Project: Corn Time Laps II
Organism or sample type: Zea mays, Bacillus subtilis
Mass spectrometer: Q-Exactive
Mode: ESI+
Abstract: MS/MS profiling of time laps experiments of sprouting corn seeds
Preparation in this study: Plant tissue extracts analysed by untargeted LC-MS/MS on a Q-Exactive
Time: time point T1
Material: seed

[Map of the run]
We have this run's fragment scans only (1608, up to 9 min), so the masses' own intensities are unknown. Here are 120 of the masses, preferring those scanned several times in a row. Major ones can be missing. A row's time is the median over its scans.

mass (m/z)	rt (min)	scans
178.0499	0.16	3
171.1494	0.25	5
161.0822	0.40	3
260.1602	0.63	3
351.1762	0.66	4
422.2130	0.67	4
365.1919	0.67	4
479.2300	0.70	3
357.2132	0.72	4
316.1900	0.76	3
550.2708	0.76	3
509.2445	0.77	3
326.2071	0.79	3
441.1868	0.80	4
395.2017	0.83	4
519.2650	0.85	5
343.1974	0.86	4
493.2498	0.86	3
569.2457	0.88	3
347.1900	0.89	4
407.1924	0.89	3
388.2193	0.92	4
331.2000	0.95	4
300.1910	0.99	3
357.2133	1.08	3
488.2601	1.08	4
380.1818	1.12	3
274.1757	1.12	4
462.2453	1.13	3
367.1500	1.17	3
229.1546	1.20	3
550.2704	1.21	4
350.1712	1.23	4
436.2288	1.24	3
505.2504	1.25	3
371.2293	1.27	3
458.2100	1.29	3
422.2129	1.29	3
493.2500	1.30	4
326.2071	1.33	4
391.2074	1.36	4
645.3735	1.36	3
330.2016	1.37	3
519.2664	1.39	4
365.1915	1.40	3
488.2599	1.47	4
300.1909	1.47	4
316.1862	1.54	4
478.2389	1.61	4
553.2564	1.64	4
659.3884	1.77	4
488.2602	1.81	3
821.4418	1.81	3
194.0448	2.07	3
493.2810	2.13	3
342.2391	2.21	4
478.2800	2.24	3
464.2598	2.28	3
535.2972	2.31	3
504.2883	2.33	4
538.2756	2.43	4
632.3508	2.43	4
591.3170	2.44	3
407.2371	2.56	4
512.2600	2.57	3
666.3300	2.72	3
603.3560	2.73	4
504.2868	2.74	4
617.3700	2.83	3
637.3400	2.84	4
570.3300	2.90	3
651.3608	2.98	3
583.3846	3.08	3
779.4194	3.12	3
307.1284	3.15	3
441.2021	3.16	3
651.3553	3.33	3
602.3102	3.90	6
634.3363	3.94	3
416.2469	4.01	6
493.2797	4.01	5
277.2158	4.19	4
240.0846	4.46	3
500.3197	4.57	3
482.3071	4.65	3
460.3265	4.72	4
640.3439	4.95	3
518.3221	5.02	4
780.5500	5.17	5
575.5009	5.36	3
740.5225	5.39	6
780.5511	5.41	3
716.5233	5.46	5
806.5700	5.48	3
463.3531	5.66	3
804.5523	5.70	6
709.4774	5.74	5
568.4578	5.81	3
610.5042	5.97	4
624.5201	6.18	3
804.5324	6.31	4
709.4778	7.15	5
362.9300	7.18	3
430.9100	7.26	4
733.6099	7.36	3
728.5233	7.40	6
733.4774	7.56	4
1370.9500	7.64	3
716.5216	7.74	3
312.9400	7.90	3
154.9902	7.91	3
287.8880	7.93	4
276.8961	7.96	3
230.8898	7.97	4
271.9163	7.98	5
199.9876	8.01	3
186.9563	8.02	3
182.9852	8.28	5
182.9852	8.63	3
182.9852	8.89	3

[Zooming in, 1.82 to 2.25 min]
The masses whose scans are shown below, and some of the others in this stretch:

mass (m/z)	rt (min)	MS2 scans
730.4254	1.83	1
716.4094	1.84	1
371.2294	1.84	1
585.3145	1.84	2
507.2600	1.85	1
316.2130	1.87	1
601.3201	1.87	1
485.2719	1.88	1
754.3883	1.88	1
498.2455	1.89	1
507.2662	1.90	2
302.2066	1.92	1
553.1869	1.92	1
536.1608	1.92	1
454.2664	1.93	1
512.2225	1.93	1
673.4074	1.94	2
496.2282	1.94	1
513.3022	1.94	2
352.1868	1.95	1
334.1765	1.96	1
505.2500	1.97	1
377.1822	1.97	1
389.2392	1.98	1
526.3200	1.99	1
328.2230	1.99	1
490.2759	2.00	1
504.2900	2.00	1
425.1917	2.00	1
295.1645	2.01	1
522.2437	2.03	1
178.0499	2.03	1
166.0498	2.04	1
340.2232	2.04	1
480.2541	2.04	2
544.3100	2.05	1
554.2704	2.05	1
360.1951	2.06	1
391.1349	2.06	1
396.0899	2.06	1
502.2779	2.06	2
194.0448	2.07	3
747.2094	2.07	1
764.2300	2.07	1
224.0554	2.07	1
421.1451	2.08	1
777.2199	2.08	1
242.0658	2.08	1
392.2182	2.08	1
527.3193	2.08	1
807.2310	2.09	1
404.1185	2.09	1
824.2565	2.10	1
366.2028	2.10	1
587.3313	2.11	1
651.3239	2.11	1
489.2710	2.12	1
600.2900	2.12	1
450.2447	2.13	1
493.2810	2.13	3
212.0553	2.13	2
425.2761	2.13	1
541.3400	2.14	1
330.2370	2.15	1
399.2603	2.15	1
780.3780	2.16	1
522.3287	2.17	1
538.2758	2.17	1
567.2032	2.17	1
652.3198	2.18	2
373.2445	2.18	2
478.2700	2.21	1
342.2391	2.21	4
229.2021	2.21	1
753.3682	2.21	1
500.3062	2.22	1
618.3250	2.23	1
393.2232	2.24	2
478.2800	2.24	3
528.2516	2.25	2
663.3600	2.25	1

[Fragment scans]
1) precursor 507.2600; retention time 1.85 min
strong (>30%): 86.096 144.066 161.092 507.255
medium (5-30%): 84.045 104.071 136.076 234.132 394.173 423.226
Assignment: By mass alone: 144.066 C6H10NO3+, 104.071 C4H10NO2+, 86.096 C5H12N+, 84.045 C4H6NO+. Often a marker: 86.096 (leucine or isoleucine immonium), 84.045 (glutamate or glutamine fragment); isomers are possible. Candidate ion formulas, none certain: C28H35N4O5+ 0.32. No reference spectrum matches.

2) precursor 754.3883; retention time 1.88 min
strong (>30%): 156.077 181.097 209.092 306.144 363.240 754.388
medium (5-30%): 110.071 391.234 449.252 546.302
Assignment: Likely formula C36H51N9O9 ([M+H]+, ion C36H52N9O9+). Confidence 0.76.
Assigned peaks:
754.388 = precursor
209.092 = C10H13N2O3+
181.097 = C9H13N2O2+
156.077 = C6H10N3O2+
110.071 = C5H8N3+
Chance of each structure for C36H51N9O9 [M+H]+:
CC(C)C(NC(=O)C1CCCN1C(=O)C1CCCN1C(=O)C1CCCN1C(=O)C1CCCN1C(=O)C1CCC(=O)N1)C(=O)NC(Cc1cnc[nH]1)C(=O)O (in silico): 0.22
something else: 0.78

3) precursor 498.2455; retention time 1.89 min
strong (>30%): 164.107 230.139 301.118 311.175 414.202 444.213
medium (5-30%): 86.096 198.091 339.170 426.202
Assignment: Losses from the precursor: 3 H2O to 444.213. By mass alone: 86.096 C5H12N+. Often a marker: 86.096 (leucine or isoleucine immonium); isomers are possible. Candidate ion formulas, none certain: C23H36N3O9+ 0.11. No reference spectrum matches.

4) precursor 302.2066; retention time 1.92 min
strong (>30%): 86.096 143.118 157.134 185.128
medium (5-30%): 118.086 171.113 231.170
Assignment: [M+H]+ of C14H27N3O4; a weak lead is Ala-Ile-Val, CCC(C)C(NC(=O)C(C)N)C(=O)NC(C(=O)O)C(C)C or something close to it. Confidence 0.57.
Assigned peaks:
231.170 = C11H23N2O3+ (loss of C3H5NO)
185.128 = C9H17N2O2+
171.113 = C8H15N2O2+
157.134 = C8H17N2O+
143.118 = C7H15N2O+
118.086 = C5H12NO2+
86.096 = C5H12N+

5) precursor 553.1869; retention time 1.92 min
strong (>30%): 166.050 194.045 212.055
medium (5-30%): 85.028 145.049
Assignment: [M+NH4]+ of C21H29NO15; a weak lead is DIBOA dihexose, COc1ccc2c(c1)OC(OC1OC(CO)C(O)C(OC3OC(CO)C(O)C(O)C3O)C1O)C(=O)N2O or something close to it. Confidence 0.53. Likely class: Benzoxazines.
Assigned peaks:
212.055 = C9H10NO5+
194.045 = C9H8NO4+
166.050 = C8H8NO3+
145.049 = C6H9O4+
85.028 = C4H5O2+
Chance of each structure for C21H29NO15 [M+NH4]+:
DIBOA dihexose, COc1ccc2c(c1)OC(OC1OC(CO)C(O)C(OC3OC(CO)C(O)C(O)C3O)C1O)C(=O)N2O: 0.26
COc1ccc2c(c1)OC(OC1OC(CO)C(O)C(O)C1O)C(=O)N2OC1OC(CO)C(O)C(O)C1O: 0.13
COc1ccc2c(c1)OC(OC1OC(COC3OC(CO)C(O)C(O)C3O)C(O)C(O)C1O)C(=O)N2O (in silico): 0.05
COc1ccc2c(c1)OC(OC1OC(CO)C(OC3OC(CO)C(O)C(O)C3O)C(O)C1O)C(=O)N2O (in silico): 0.03
DIMBOA + O-Hex-Hex, COc1ccc2c(c1)OC(OC1OC(CO)C(O)C(O)C1OC1OC(CO)C(O)C(O)C1O)C(=O)N2O (in silico): 0.03
something else: 0.50

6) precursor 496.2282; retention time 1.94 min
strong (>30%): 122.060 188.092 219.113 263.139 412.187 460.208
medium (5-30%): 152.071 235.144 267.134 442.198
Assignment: Losses from the precursor: 2 H2O to 460.208, 3 H2O to 442.198. Candidate ion formulas, none certain: C23H34N3O9+ 0.25. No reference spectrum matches.

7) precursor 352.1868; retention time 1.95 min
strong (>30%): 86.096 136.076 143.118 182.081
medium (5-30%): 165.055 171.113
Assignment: Likely formula C17H25N3O5 ([M+H]+, ion C17H26N3O5+). Confidence 1.00.
Assigned peaks:
182.081 = C9H12NO3+
171.113 = C8H15N2O2+
165.055 = C9H9O3+
143.118 = C7H15N2O+
136.076 = C8H10NO+
86.096 = C5H12N+
Chance of each structure for C17H25N3O5 [M+H]+:
Gly-Leu-Tyr, CC(C)CC(NC(=O)CN)C(=O)NC(Cc1ccc(O)cc1)C(=O)O: 0.20
Gly-Ile-Tyr, CCC(C)C(NC(=O)CN)C(=O)NC(Cc1ccc(O)cc1)C(=O)O: 0.12
something else: 0.68

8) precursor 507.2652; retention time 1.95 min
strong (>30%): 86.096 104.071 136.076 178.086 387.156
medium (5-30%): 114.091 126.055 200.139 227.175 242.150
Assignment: By mass alone: 104.071 C4H10NO2+, 86.096 C5H12N+. Often a marker: 86.096 (leucine or isoleucine immonium); isomers are possible. Formula: undetermined. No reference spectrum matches.

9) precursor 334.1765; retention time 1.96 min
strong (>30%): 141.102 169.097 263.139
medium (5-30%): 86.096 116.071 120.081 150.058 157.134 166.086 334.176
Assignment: Likely Ala-Pro-Phe, CC(N)C(=O)N1CCCC1C(=O)NC(Cc1ccccc1)C(=O)O or a close isomer (C17H23N3O4, [M+H]+). Confidence 0.74.
Assigned peaks:
334.176 = precursor
263.139 = C14H19N2O3+ (loss of C3H5NO)
169.097 = C8H13N2O2+
166.086 = C9H12NO2+
157.134 = C8H17N2O+
141.102 = C7H13N2O+
120.081 = C8H10N+
116.071 = C5H10NO2+
86.096 = C5H12N+

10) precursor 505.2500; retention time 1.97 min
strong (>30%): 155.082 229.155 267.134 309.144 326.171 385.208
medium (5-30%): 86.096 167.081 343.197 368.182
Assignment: Likely formula C21H36N4O10 ([M+H]+, ion C21H37N4O10+). Confidence 0.88. Likely class: Carboxylic acids and derivatives. This scan alone may not settle the call.
Assigned peaks:
368.182 = C17H26N3O6+
343.197 = C15H27N4O5+
326.171 = C15H24N3O5+
309.144 = C15H21N2O5+
267.134 = C13H19N2O4+
229.155 = C11H21N2O3+
167.081 = C8H11N2O2+
155.082 = C7H11N2O2+
86.096 = C5H12N+

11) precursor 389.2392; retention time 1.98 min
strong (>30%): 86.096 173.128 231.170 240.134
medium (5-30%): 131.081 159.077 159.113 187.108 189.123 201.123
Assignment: Likely formula C17H32N4O6 ([M+H]+, ion C17H33N4O6+). Confidence 0.89.
Assigned peaks:
240.134 = C11H18N3O3+
231.170 = C11H23N2O3+
201.123 = C9H17N2O3+
189.123 = C8H17N2O3+
187.108 = C8H15N2O3+
173.128 = C8H17N2O2+
159.113 = C7H15N2O2+
159.077 = C6H11N2O3+
131.081 = C5H11N2O2+
86.096 = C5H12N+

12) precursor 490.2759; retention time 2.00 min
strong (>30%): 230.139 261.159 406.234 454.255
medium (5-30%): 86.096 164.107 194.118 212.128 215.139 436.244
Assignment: Likely formula C22H39N3O9 ([M+H]+, ion C22H40N3O9+). Confidence 0.79. Likely class: Carboxylic acids and derivatives.
Assigned peaks:
454.255 = C22H36N3O7+ (loss of 2 H2O)
436.244 = C22H34N3O6+ (loss of 3 H2O)
406.234 = C21H32N3O5+
261.159 = C15H21N2O2+
230.139 = C11H20NO4+
215.139 = C10H19N2O3+
212.128 = C11H18NO3+
194.118 = C11H16NO2+
164.107 = C10H14NO+
86.096 = C5H12N+

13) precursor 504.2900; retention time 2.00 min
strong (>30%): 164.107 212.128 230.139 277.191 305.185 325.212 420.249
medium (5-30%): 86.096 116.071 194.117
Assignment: Tentative composition C23H42N3O9+. Confidence 0.68.
Assigned peaks:
420.249 = C22H34N3O5+
325.212 = C17H29N2O4+
277.191 = C16H25N2O2+
230.139 = C11H20NO4+
212.128 = C11H18NO3+
194.117 = C11H16NO2+
164.107 = C10H14NO+
116.071 = C5H10NO2+
86.096 = C5H12N+

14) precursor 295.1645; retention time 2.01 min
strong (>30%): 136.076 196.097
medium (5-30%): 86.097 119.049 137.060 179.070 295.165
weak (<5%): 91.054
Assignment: [M+H]+ of C15H22N2O4; a weak lead is COC(=O)C(Cc1ccc(O)cc1)NC(=O)C(N)C(C)C or something close to it. Confidence 0.51. Likely class: Carboxylic acids and derivatives.
Assigned peaks:
295.165 = precursor
196.097 = C10H14NO3+ (loss of C5H9NO)
179.070 = C10H11O3+
137.060 = C8H9O2+
136.076 = C8H10NO+
119.049 = C8H7O+
91.054 = C7H7+
86.097 = C5H12N+

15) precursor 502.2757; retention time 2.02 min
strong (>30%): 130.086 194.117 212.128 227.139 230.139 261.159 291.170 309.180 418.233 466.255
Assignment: Tentative composition C23H40N3O9+. Confidence 0.65.
Assigned peaks:
466.255 = C23H36N3O7+ (loss of 2 H2O)
418.233 = C22H32N3O5+
309.180 = C16H25N2O4+
291.170 = C16H23N2O3+
261.159 = C15H21N2O2+
230.139 = C11H20NO4+
227.139 = C11H19N2O3+
212.128 = C11H18NO3+
194.117 = C11H16NO2+
130.086 = C6H12NO2+

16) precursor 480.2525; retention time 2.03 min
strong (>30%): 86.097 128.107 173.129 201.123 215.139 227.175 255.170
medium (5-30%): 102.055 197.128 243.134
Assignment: Tentative composition C20H38N3O10+. This ion alone may not settle the call. Confidence 0.75.
Assigned peaks:
255.170 = C13H23N2O3+
243.134 = C11H19N2O4+
227.175 = C12H23N2O2+
215.139 = C10H19N2O3+
201.123 = C9H17N2O3+
197.128 = C10H17N2O2+
173.129 = C8H17N2O2+
128.107 = C7H14NO+
102.055 = C4H8NO2+
86.097 = C5H12N+

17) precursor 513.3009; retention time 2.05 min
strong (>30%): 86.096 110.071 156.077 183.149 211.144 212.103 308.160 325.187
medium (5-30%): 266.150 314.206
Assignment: By mass alone: 86.096 C5H12N+. Often a marker: 86.096 (leucine or isoleucine immonium); isomers are possible. Formula: undetermined. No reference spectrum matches.

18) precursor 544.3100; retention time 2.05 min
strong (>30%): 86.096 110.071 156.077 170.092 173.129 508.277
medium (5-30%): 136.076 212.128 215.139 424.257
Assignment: Likely formula C26H43N5O6 ([M+Na]+, ion C26H43N5NaO6+). This ion alone may not settle the call. Confidence 0.72.
Assigned peaks:
212.128 = C11H18NO3+
173.129 = C8H17N2O2+
170.092 = C7H12N3O2+
156.077 = C6H10N3O2+
136.076 = C8H10NO+
110.071 = C5H8N3+
86.096 = C5H12N+

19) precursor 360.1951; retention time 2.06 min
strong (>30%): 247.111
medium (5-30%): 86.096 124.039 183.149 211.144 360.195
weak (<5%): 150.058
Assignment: [M+H]+ of C16H29N3O4S; a weak lead is Ile-Pro-Met, CCC(C)C(N)C(=O)N1CCCC1C(=O)NC(CCSC)C(=O)O or something close to it. Confidence 0.53.
Assigned peaks:
360.195 = precursor
247.111 = C10H19N2O3S+
211.144 = C11H19N2O2+
183.149 = C10H19N2O+
150.058 = C5H12NO2S+
124.039 = C6H6NO2+
86.096 = C5H12N+
Chance of each structure for C16H29N3O4S [M+H]+:
Ile-Pro-Met, CCC(C)C(N)C(=O)N1CCCC1C(=O)NC(CCSC)C(=O)O: 0.24
Leu-Pro-Met, CSCCC(NC(=O)C1CCCN1C(=O)C(N)CC(C)C)C(=O)O: 0.08
something else: 0.68

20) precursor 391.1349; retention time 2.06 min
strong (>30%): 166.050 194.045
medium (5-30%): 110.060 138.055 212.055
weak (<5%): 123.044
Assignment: Likely DIMBOA + O-Hex, COc1ccc2c(c1)OC(OC1OC(CO)C(O)C(O)C1O)C(=O)N2O or a close isomer (C15H19NO10, [M+NH4]+). Confidence 0.90.
Assigned peaks:
212.055 = C9H10NO5+
194.045 = C9H8NO4+
166.050 = C8H8NO3+
138.055 = C7H8NO2+
123.044 = C7H7O2+
110.060 = C6H8NO+

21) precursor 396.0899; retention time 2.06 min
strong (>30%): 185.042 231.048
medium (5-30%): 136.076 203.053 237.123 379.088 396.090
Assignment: Elutes with scan 20, and the two masses fit one molecule, C15H19NO10, as [M+NH4]+ there and [M+Na]+ here. Likely DIMBOA + O-Hex, COc1ccc2c(c1)OC(OC1OC(CO)C(O)C(O)C1O)C(=O)N2O or a close isomer (C15H19NO10, [M+Na]+). Confidence 0.85.
Assigned peaks:
396.090 = precursor
231.048 = C7H12NaO7+
203.053 = C6H12NaO6+
185.042 = C6H10NaO5+
136.076 = C8H10NO+

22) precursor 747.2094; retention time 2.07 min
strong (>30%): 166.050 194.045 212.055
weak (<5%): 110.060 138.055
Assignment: Elutes with scan 20, and the two masses fit one molecule, C15H19NO10, as [M+NH4]+ there and [2M+H]+ here. The ion is then C30H39N2O20+.
Assigned peaks:
212.055 = C9H10NO5+
194.045 = C9H8NO4+
166.050 = C8H8NO3+
138.055 = C7H8NO2+
110.060 = C6H8NO+

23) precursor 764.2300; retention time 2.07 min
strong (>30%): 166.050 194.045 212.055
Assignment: Elutes with scan 20, and together they fit one molecule, C15H19NO10, as [M+NH4]+ there and [2M+NH4]+ here. So this ion is probably C30H42N3O20+.
Assigned peaks:
212.055 = C9H10NO5+
194.045 = C9H8NO4+
166.050 = C8H8NO3+

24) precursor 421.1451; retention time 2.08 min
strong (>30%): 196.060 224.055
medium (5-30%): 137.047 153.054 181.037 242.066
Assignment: Likely COc1ccc2c(c1OC)OC(OC1OC(CO)C(O)C(O)C1O)C(=O)N2O or a close isomer (C16H21NO11, [M+NH4]+). Confidence 0.72. Likely class: Organooxygen compounds.
Assigned peaks:
242.066 = C10H12NO6+
224.055 = C10H10NO5+
196.060 = C9H10NO4+
181.037 = C8H7NO4+•
153.054 = C8H9O3+

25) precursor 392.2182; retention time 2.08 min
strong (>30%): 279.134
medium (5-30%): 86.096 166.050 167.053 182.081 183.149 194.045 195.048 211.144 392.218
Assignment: [M+H]+ of C20H29N3O5; a weak lead is Ile-Pro-Tyr, CCC(C)C(N)C(=O)N1CCCC1C(=O)NC(Cc1ccc(O)cc1)C(=O)O or something close to it. Confidence 0.52.
Assigned peaks:
392.218 = precursor
279.134 = C14H19N2O4+
211.144 = C11H19N2O2+
194.045 = C9H8NO4+
183.149 = C10H19N2O+
182.081 = C9H12NO3+
166.050 = C8H8NO3+
86.096 = C5H12N+
Chance of each structure for C20H29N3O5 [M+H]+:
Ile-Pro-Tyr, CCC(C)C(N)C(=O)N1CCCC1C(=O)NC(Cc1ccc(O)cc1)C(=O)O: 0.19
Leu-Pro-Tyr, CC(C)CC(N)C(=O)N1CCCC1C(=O)NC(Cc1ccc(O)cc1)C(=O)O: 0.18
something else: 0.63

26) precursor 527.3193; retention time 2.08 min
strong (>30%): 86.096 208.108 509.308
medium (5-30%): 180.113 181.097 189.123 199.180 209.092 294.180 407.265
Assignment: Likely formula C24H42N6O7 ([M+H]+, ion C24H43N6O7+). Confidence 0.83.
Assigned peaks:
509.308 = C24H41N6O6+ (loss of H2O)
407.265 = C21H35N4O4+
294.180 = C15H24N3O3+
209.092 = C10H13N2O3+
208.108 = C10H14N3O2+
199.180 = C11H23N2O+
189.123 = C8H17N2O3+
181.097 = C9H13N2O2+
180.113 = C9H14N3O+
86.096 = C5H12N+

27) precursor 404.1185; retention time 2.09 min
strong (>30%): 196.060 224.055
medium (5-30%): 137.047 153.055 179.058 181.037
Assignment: Elutes with scan 24, and together they fit one molecule, C16H21NO11, as [M+NH4]+ there and [M+H]+ here. [M+H]+ of C16H21NO11; a weak lead is COc1ccc2c(c1OC)OC(OC1OC(CO)C(O)C(O)C1O)C(=O)N2O or something close to it. Confidence 0.58. Likely class: Organooxygen compounds.
Assigned peaks:
224.055 = C10H10NO5+
196.060 = C9H10NO4+
181.037 = C8H7NO4+•
153.055 = C8H9O3+
137.047 = C7H7NO2+•

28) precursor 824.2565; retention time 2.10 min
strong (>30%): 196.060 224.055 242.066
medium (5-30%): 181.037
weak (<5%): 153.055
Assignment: Appears at about the same time as scan 24, and the two masses fit one molecule, C16H21NO11, as [M+NH4]+ there and [2M+NH4]+ here. The ion is then C32H46N3O22+.
Assigned peaks:
242.066 = C10H12NO6+
224.055 = C10H10NO5+
196.060 = C9H10NO4+
153.055 = C8H9O3+

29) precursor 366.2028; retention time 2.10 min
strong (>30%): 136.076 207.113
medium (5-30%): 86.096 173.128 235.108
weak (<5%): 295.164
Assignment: [M+H]+ of C18H27N3O5; a weak lead is Ala-Tyr-Leu, CC(C)CC(NC(=O)C(Cc1ccc(O)cc1)NC(=O)C(C)N)C(=O)O or something close to it. Confidence 0.52.
Assigned peaks:
295.164 = C15H23N2O4+ (loss of C3H5NO)
235.108 = C12H15N2O3+
207.113 = C11H15N2O2+
173.128 = C8H17N2O2+
136.076 = C8H10NO+
86.096 = C5H12N+

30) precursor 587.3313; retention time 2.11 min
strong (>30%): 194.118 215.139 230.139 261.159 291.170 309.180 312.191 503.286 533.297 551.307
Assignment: Candidate ion formulas, none certain: C32H47N2O8+ 0.23. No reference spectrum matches.

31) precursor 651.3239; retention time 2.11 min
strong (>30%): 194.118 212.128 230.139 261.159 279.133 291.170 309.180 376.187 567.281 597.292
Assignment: Likely formula C31H46N4O11 ([M+H]+, ion C31H47N4O11+). Confidence 0.81.
Assigned peaks:
597.292 = C31H41N4O8+ (loss of 3 H2O)
376.187 = C19H26N3O5+
309.180 = C16H25N2O4+
291.170 = C16H23N2O3+
279.133 = C14H19N2O4+
261.159 = C15H21N2O2+
230.139 = C11H20NO4+
212.128 = C11H18NO3+
194.118 = C11H16NO2+

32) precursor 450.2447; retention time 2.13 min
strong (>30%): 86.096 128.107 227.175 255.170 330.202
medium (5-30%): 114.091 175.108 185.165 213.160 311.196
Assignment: By mass alone: 86.096 C5H12N+. Often a marker: 86.096 (leucine or isoleucine immonium); isomers are possible. Formula: undetermined. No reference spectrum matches.

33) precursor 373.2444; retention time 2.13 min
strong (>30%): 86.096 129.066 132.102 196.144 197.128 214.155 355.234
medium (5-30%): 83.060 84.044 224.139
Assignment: Likely formula C17H32N4O5 ([M+H]+, ion C17H33N4O5+). Confidence 0.98.
Assigned peaks:
355.234 = C17H31N4O4+ (loss of H2O)
224.139 = C11H18N3O2+
214.155 = C10H20N3O2+
197.128 = C10H17N2O2+
196.144 = C10H18N3O+
132.102 = C6H14NO2+
129.066 = C5H9N2O2+
86.096 = C5H12N+
84.044 = C4H6NO+
83.060 = C4H7N2+
Chance of each structure for C17H32N4O5 [M+H]+:
Gln-Ile-Leu, CCC(C)C(NC(=O)C(N)CCC(N)=O)C(=O)NC(CC(C)C)C(=O)O: 0.08
Gln-Leu-Ile, CCC(C)C(NC(=O)C(CC(C)C)NC(=O)C(N)CCC(N)=O)C(=O)O: 0.05
Gln-Leu-Leu, CC(C)CC(NC(=O)C(CC(C)C)NC(=O)C(N)CCC(N)=O)C(=O)O: 0.05
something else: 0.82

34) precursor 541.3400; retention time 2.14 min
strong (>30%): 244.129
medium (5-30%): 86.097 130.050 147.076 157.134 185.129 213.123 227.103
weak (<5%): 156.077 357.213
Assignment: By mass alone: 130.050 C5H8NO3+, 86.097 C5H12N+. Often a marker: 86.097 (leucine or isoleucine immonium); isomers are possible. Formula: undetermined. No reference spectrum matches.

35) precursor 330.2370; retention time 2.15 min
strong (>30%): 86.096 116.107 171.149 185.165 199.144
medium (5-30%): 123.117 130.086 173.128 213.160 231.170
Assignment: Likely formula C16H31N3O4 ([M+H]+, ion C16H32N3O4+). This scan alone may not settle the call. Confidence 0.76.
Assigned peaks:
231.170 = C11H23N2O3+ (loss of C5H9NO)
213.160 = C11H21N2O2+
199.144 = C10H19N2O2+
185.165 = C10H21N2O+
173.128 = C8H17N2O2+
171.149 = C9H19N2O+
130.086 = C6H12NO2+
123.117 = C9H15+
116.107 = C6H14NO+
86.096 = C5H12N+

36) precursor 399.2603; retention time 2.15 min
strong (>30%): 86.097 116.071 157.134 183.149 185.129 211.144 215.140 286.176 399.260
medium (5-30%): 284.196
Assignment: [M+H]+ of C19H34N4O5; a weak lead is CCC(C)C(N)C(=O)NC(C)C(=O)NC(C(=O)N1CCCC1C(=O)O)C(C)C or something close to it. Confidence 0.50.
Assigned peaks:
399.260 = precursor
286.176 = C13H24N3O4+
284.196 = C14H26N3O3+
215.140 = C10H19N2O3+
211.144 = C11H19N2O2+
185.129 = C9H17N2O2+
183.149 = C10H19N2O+
157.134 = C8H17N2O+
116.071 = C5H10NO2+
86.097 = C5H12N+

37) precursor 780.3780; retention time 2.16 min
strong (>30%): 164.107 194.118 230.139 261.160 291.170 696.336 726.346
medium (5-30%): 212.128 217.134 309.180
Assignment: Losses from the precursor: 3 H2O to 726.346. Formula: undetermined. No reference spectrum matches.

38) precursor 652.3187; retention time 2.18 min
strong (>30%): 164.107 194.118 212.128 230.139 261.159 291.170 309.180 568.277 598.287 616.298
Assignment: Likely formula C30H45N5O11 ([M+H]+, ion C30H46N5O11+). Confidence 0.73.
Assigned peaks:
616.298 = C30H42N5O9+ (loss of 2 H2O)
598.287 = C30H40N5O8+ (loss of 3 H2O)
309.180 = C16H25N2O4+
291.170 = C16H23N2O3+
261.159 = C15H21N2O2+
212.128 = C11H18NO3+
194.118 = C11H16NO2+
164.107 = C10H14NO+

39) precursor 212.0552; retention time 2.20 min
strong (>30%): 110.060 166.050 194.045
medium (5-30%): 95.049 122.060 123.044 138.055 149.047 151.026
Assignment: [M+H]+ of C9H9NO5, probably DIMBOA, COc1ccc2c(c1)OC(O)C(=O)N2O. Confidence 0.80. Likely class: Benzoxazines.
Assigned peaks:
194.045 = C9H8NO4+ (loss of H2O)
166.050 = C8H8NO3+ (loss of CH2O2)
138.055 = C7H8NO2+ (loss of C2H2O3)
123.044 = C7H7O2+ (loss of C2H3NO3)
122.060 = C7H8NO+ (loss of C2H2O4)
110.060 = C6H8NO+
95.049 = C6H7O+
Chance of each structure for C9H9NO5 [M+H]+:
DIMBOA, COc1ccc2c(c1)OC(O)C(=O)N2O: 0.80
something else: 0.20

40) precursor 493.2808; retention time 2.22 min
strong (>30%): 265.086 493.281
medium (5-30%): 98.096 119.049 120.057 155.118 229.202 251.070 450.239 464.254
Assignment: [M+H]+ of C28H36N4O4; a weak lead is O=C1C2c3cc(ccc3OC2c2ccc(O)cc2)C2CC(O)=NCCCN1CCCCNCCCN2 or something close to it. Confidence 0.52. Likely class: 2-arylbenzofuran flavonoids.
Assigned peaks:
493.281 = precursor
464.254 = C27H34N3O4+ (loss of CH3N)
450.239 = C26H32N3O4+ (loss of C2H5N)
265.086 = C17H13O3+
251.070 = C16H11O3+
229.202 = C11H25N4O+
155.118 = C8H15N2O+
120.057 = C8H8O+•
119.049 = C8H7O+
98.096 = C6H12N+
Chance of each structure for C28H36N4O4 [M+H]+:
O=C1C2c3cc(ccc3OC2c2ccc(O)cc2)C2CC(O)=NCCCN1CCCCNCCCN2: 0.35
O=C1CC2NCCCNCCCCN(CCCN1)C(=O)C=Cc1ccc(O)c(c1)Oc1ccc2cc1: 0.12
O=C1CC2NCCCNCCCCN(CCCN1)C(=O)C1c3c(cccc32)OC1c1ccc(O)cc1: 0.11
O=C1CC2NCCCCNCCCN(CCCN1)C(=O)C1c3cc2ccc3OC1c1ccc(O)cc1: 0.06
something else: 0.36

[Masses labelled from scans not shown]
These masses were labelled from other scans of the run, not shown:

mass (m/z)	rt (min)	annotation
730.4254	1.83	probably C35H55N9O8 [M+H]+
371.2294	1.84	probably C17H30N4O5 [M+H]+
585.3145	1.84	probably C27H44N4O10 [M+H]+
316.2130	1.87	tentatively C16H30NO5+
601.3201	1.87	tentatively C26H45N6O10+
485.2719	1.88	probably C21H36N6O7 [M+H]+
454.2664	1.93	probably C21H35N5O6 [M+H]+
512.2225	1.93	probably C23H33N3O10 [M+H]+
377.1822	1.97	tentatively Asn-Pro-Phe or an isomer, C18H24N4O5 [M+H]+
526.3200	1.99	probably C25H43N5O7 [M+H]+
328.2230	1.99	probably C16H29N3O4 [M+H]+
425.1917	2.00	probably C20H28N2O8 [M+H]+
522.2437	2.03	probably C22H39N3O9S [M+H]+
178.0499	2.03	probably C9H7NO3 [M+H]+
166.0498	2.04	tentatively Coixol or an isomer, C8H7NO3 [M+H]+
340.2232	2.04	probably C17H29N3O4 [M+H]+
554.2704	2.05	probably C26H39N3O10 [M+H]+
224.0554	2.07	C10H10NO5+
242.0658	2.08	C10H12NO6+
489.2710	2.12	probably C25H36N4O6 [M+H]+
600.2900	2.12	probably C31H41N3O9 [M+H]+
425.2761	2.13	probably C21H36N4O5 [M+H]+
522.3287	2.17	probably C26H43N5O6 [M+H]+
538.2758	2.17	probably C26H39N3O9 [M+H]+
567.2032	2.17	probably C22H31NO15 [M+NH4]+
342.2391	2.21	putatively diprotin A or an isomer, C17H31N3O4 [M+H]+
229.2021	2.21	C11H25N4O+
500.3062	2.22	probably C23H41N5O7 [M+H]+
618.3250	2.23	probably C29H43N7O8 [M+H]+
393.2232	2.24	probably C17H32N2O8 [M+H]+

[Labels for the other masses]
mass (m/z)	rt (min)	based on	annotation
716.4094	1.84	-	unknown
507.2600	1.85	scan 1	unknown
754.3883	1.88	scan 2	probably C36H51N9O9 [M+H]+
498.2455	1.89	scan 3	unknown
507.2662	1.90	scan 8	unknown
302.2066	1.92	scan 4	tentatively Ala-Ile-Val or an isomer, C14H27N3O4 [M+H]+
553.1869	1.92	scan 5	tentatively DIBOA dihexose or an isomer, C21H29NO15 [M+NH4]+
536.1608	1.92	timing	probably [M+H]+ of the molecule that gives 553.1869 (tentatively DIBOA dihexose or an isomer)
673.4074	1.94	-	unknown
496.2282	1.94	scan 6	unknown
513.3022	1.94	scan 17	unknown
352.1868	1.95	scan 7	probably C17H25N3O5 [M+H]+
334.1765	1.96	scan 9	likely Ala-Pro-Phe or an isomer, C17H23N3O4 [M+H]+
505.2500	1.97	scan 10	probably C21H36N4O10 [M+H]+
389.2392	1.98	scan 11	probably C17H32N4O6 [M+H]+
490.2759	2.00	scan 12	probably C22H39N3O9 [M+H]+
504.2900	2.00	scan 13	tentatively C23H42N3O9+
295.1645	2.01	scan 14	tentatively COC(=O)C(Cc1ccc(O)cc1)NC(=O)C(N)C(C)C or an isomer, C15H22N2O4 [M+H]+
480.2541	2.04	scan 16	tentatively C20H38N3O10+
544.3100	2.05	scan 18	probably C26H43N5O6 [M+Na]+
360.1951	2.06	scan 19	tentatively Ile-Pro-Met or an isomer, C16H29N3O4S [M+H]+
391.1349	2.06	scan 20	likely DIMBOA + O-Hex or an isomer, C15H19NO10 [M+NH4]+
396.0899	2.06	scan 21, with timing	probably [M+Na]+ of the molecule that gives 391.1349 (likely DIMBOA + O-Hex or an isomer)
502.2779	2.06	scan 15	tentatively C23H40N3O9+
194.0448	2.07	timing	probably [M+H-H2O]+ of the molecule that gives 212.0553 (likely DIMBOA)
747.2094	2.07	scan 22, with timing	probably [2M+H]+ of the molecule that gives 391.1349 (likely DIMBOA + O-Hex or an isomer)
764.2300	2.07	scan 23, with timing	probably [2M+NH4]+ of the molecule that gives 391.1349 (likely DIMBOA + O-Hex or an isomer)
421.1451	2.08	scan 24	likely COc1ccc2c(c1OC)OC(OC1OC(CO)C(O)C(O)C1O)C(=O)N2O or an isomer, C16H21NO11 [M+NH4]+
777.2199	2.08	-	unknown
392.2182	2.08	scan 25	tentatively Ile-Pro-Tyr or an isomer, C20H29N3O5 [M+H]+
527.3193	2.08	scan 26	probably C24H42N6O7 [M+H]+
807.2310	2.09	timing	probably [2M+H]+ of the molecule that gives 421.1451 (C16H21NO11)
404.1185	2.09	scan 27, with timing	probably [M+H]+ of the molecule that gives 421.1451 (C16H21NO11)
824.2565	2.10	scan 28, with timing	probably [2M+NH4]+ of the molecule that gives 421.1451 (C16H21NO11)
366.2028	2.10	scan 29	tentatively Ala-Tyr-Leu or an isomer, C18H27N3O5 [M+H]+
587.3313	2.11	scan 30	unknown
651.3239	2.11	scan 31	probably C31H46N4O11 [M+H]+
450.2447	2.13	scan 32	unknown
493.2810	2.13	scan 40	tentatively O=C1C2c3cc(ccc3OC2c2ccc(O)cc2)C2CC(O)=NCCCN1CCCCNCCCN2 or an isomer, C28H36N4O4 [M+H]+
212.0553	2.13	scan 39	likely DIMBOA, C9H9NO5 [M+H]+
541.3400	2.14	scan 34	unknown
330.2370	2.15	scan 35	probably C16H31N3O4 [M+H]+
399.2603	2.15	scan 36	tentatively CCC(C)C(N)C(=O)NC(C)C(=O)NC(C(=O)N1CCCC1C(=O)O)C(C)C or an isomer, C19H34N4O5 [M+H]+
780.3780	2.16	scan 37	unknown
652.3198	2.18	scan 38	probably C30H45N5O11 [M+H]+
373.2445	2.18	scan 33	probably C17H32N4O5 [M+H]+
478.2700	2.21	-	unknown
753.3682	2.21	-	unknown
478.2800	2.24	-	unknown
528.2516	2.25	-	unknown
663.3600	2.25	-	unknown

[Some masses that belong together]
- At 1.92 min, 2 masses probably come from one molecule, tentatively DIBOA dihexose or an isomer (C21H29NO15): 553.1869 [M+NH4]+ and 536.1608 [M+H]+.
- At 2.06 min, 4 masses probably come from one molecule, likely DIMBOA + O-Hex or an isomer (C15H19NO10): 391.1349 [M+NH4]+, 396.0899 [M+Na]+, 747.2094 [2M+H]+ and 764.2300 [2M+NH4]+.
- At 2.08 min, 4 masses probably come from one molecule, likely COc1ccc2c(c1OC)OC(OC1OC(CO)C(O)C(O)C1O)C(=O)N2O or an isomer (C16H21NO11): 421.1451 [M+NH4]+, 404.1185 [M+H]+, 807.2310 [2M+H]+ and 824.2565 [2M+NH4]+.
- At 2.13 min, 2 masses probably come from one molecule, likely DIMBOA (C9H9NO5): 212.0553 [M+H]+ and 194.0448 [M+H-H2O]+.